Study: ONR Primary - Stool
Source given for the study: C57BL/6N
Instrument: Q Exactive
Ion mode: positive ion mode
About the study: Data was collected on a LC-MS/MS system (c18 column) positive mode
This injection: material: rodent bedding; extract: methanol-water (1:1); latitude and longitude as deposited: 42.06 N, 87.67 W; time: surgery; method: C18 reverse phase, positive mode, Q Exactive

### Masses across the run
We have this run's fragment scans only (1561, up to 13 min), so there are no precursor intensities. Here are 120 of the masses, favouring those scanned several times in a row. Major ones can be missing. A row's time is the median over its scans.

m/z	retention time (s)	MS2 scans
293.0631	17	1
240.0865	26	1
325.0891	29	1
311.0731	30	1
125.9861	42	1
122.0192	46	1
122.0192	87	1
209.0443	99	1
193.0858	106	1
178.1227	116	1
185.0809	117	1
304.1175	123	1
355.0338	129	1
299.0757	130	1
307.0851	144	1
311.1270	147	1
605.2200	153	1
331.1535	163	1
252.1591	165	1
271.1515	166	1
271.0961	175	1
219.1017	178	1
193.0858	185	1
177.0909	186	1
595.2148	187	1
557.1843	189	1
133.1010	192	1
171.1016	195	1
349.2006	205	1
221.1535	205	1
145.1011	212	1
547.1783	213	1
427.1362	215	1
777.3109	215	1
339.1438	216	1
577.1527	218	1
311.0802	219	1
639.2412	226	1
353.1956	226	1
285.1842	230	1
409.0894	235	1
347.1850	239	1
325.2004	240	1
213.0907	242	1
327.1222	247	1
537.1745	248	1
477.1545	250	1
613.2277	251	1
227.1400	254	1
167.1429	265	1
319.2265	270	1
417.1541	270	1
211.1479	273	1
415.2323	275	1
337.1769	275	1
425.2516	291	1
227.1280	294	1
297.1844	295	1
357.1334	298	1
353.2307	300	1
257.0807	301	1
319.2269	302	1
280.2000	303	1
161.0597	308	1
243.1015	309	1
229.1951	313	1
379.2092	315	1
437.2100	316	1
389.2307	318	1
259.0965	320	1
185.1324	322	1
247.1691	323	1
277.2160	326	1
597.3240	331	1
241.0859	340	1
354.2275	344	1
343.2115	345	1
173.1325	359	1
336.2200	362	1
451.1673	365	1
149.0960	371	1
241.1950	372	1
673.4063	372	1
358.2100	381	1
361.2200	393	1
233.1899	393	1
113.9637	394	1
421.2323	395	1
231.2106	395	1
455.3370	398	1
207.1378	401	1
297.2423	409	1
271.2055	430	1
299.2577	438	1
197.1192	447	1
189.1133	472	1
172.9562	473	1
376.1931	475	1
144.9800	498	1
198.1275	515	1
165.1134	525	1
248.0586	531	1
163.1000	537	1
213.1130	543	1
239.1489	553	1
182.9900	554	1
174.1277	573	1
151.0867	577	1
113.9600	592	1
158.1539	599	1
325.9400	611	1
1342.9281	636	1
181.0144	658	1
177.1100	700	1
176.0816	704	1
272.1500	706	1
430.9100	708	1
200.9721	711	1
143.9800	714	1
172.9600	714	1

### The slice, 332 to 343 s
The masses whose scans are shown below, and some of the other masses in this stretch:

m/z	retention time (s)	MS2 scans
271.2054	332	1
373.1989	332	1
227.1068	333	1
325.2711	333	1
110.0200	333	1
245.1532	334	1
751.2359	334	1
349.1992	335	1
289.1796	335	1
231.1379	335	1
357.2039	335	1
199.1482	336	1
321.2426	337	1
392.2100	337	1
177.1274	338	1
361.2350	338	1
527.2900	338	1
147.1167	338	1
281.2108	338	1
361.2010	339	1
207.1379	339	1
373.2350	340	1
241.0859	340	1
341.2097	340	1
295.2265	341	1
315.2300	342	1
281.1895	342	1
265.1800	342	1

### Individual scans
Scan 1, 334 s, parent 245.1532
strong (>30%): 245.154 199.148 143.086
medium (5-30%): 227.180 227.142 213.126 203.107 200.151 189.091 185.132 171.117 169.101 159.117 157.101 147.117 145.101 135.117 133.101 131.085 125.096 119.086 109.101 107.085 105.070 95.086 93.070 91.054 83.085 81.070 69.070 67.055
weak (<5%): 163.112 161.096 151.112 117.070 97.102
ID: The ion is C16H21O2+. Confidence 1.00.

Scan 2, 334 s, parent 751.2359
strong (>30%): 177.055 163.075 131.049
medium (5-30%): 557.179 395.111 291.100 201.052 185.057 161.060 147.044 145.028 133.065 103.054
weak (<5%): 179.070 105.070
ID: Assigned ions: 177.055 C10H9O3+, 131.049 C9H7O+. Likely formula C40H40O13 ([M+Na]+, ion C40H40NaO13+). Confidence 0.92.
Possible structures for C40H40O13 [M+Na]+ (probability):
COc1cc(C=CC(=O)OCC=Cc2ccc(OC(COC(=O)C=Cc3ccc(O)c(OC)c3)C(O)c3ccc(O)c(OC)c3)c(OC)c2)ccc1O (in silico), p=19%
other, p=81%

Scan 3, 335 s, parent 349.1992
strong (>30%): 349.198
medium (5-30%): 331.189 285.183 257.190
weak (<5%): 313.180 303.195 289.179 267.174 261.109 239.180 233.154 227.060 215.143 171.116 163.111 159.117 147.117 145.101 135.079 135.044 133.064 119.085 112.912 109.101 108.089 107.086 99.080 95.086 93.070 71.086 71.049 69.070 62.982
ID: Losses from the precursor: H2O to 331.189, CH2O2 to 303.195, C2H4O2 to 289.179, CH2O2 + H2O to 285.183. Likely formula C18H30O5 ([M+Na]+, ion C18H30NaO5+). This scan alone may not settle the call. Confidence 0.76.

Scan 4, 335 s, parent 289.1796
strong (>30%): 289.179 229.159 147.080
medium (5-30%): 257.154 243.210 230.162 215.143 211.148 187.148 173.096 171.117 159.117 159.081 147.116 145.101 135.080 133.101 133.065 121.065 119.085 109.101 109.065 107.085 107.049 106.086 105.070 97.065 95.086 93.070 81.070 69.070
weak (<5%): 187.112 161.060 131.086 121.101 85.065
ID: Peaks explained: 229.159 C16H21O+, 173.096 C12H13O+, 147.080 C10H11O+. Likely formula C18H24O3 ([M+H]+, ion C18H25O3+). Confidence 0.94.
Possible structures for C18H24O3 [M+H]+ (probability):
COC(=O)C1(C)CCCC2(C)c3cc(O)ccc3CCC12, p=14%
COC(=O)C1(C)CCCC2(C)c3ccc(O)cc3CCC12, p=5%
COC(=O)C1(C)CCC2c3ccc(O)cc3CCC2C1C, p=4%
other, p=77%

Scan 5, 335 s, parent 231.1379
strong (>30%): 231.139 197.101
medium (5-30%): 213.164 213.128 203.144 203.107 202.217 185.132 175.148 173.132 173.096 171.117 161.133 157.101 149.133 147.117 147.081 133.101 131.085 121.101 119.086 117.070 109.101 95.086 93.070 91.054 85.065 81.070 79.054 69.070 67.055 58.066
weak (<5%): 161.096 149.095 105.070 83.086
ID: Losses from the precursor: H2O to 213.128, CO to 203.144, CH2O2 to 185.132, C2H4O2 to 171.117. Assigned product ions: 185.132 C14H17+, 171.117 C13H15+, 161.133 C12H17+, 121.101 C9H13+, 119.086 C9H11+, 85.065 C5H9O+. The ion is C15H19O2+. Confidence 1.00.

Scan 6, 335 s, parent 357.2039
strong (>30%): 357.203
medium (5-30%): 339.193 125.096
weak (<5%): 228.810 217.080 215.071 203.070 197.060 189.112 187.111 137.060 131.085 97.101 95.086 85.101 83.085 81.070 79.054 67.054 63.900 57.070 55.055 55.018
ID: Losses from the precursor: H2O to 339.193. Peaks explained: 339.193 C20H28NaO3+, 125.096 C8H13O+. Ion formula probably C20H30NaO4+. Confidence 0.74.

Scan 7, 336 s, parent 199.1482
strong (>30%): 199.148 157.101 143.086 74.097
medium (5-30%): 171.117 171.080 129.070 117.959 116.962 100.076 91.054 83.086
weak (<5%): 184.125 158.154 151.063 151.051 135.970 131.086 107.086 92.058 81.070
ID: Losses from the precursor: C2H4 to 171.117, C3H6 to 157.101, C4H8 to 143.086. Fragments: 171.117 C13H15+, 157.101 C12H13+, 143.086 C11H11+, 91.054 C7H7+. Ion formula probably C15H19+. Confidence 0.64.

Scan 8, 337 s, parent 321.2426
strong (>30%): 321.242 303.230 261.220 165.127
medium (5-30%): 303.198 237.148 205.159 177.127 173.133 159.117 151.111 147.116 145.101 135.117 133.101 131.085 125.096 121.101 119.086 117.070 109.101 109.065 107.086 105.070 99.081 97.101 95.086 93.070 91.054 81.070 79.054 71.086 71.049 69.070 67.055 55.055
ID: Assigned ions: 261.220 C18H29O+, 165.127 C11H17O+, 107.086 C8H11+, 99.081 C6H11O+, 81.070 C6H9+, 71.086 C5H11+. The ion is C20H33O3+. Confidence 1.00.

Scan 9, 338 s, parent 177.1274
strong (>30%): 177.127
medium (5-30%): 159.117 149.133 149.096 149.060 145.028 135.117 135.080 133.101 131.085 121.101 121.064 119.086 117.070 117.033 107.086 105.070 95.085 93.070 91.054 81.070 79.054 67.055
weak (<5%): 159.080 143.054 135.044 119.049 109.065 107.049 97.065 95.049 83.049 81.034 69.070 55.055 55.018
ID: Fragment formulas: 159.117 C12H15+, 93.070 C7H9+. The ion is C12H17O+. Confidence 1.00.

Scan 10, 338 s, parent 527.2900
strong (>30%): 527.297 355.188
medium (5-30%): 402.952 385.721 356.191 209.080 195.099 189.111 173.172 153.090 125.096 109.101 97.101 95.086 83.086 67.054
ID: Small ions: 125.096 C8H13O+, 97.101 C7H13+, 95.086 C7H11+, 83.086 C6H11+, 67.054 C5H7+.

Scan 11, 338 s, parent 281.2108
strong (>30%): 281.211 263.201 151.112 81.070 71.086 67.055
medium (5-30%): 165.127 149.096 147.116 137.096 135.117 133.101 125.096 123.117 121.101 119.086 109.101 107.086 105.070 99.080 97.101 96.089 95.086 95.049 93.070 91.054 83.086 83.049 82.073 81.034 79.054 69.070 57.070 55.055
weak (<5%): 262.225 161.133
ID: Fragment formulas: 263.201 C17H27O2+, 151.112 C10H15O+, 99.080 C6H11O+, 81.070 C6H9+, 71.086 C5H11+, 67.055 C5H7+. Level 3: related to FA 18:3;O, with -CH2 (-14.0157 Da). 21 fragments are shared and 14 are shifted. Formula C17H28O3, [M+H]+. Suggests one CH2 fewer (demethylated form or lower homolog). The scaffold is a hypothesis.

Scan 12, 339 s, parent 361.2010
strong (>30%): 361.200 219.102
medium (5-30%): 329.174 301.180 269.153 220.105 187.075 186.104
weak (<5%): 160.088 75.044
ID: Fragment formulas: 219.102 C13H15O3+, 187.075 C12H11O2+. The ion is C21H29O5+. Confidence 0.96.

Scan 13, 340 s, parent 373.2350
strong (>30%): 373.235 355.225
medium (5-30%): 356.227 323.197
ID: Likely formula C21H34O4 ([M+Na]+, ion C21H34NaO4+). Confidence 0.95.

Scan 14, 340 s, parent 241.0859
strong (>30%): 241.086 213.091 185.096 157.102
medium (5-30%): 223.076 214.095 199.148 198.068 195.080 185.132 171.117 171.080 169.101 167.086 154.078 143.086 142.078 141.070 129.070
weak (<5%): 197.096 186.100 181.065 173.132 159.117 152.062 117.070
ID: Fragments: 213.091 C14H13O2+, 185.096 C13H13O+, 169.101 C13H13+, 157.102 C12H13+. The ion is C15H13O3+. Confidence 1.00.

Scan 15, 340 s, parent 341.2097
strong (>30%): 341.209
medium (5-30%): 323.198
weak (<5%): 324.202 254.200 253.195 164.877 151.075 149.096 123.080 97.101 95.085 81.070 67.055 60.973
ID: Losses from the precursor: H2O to 323.198. Likely formula C20H30O3 ([M+Na]+, ion C20H30NaO3+). Confidence 0.81.
Possible structures for C20H30O3 [M+Na]+ (probability):
12-Hydroxyabietic acid, CC(C)C1=CC2=CCC3C(C)(C(=O)O)CCCC3(C)C2CC1O, p=6%
(Ent-7alpha)-7-Hydroxy-8(14),15-pimaradien-19-oic acid, C=CC1(C)C=C2C(O)CC3C(C)(C(=O)O)CCCC3(C)C2CC1, p=6%
other, p=88%

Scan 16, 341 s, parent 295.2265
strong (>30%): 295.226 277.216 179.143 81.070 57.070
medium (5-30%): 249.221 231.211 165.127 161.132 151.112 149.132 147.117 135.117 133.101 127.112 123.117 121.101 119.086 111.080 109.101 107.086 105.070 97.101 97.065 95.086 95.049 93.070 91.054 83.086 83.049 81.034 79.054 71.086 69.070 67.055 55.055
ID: Assigned product ions: 277.216 C18H29O2+, 179.143 C12H19O+, 93.070 C7H9+, 81.070 C6H9+, 67.055 C5H7+, 57.070 C4H9+. Likely formula C18H30O3 ([M+H]+, ion C18H31O3+). Confidence 0.88.

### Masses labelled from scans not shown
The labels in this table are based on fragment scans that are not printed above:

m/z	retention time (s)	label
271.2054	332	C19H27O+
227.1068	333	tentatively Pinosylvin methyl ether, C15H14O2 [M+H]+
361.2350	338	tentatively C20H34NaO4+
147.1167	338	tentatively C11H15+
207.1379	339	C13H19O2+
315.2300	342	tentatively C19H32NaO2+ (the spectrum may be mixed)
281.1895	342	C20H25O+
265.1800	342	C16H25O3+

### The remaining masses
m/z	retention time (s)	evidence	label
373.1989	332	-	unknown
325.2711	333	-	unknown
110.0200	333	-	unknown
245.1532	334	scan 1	C16H21O2+
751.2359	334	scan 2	probably C40H40O13 [M+Na]+
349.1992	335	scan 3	probably C18H30O5 [M+Na]+
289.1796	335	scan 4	probably C18H24O3 [M+H]+
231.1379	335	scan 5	C15H19O2+
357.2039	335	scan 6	tentatively C20H30NaO4+
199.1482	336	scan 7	tentatively C15H19+
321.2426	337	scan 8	C20H33O3+
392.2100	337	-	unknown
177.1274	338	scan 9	C12H17O+
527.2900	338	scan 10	unknown
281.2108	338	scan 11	probably C17H28O3 [M+H]+
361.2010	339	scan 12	C21H29O5+
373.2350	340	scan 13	probably C21H34O4 [M+Na]+
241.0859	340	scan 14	C15H13O3+
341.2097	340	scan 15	probably C20H30O3 [M+Na]+
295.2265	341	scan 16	probably C18H30O3 [M+H]+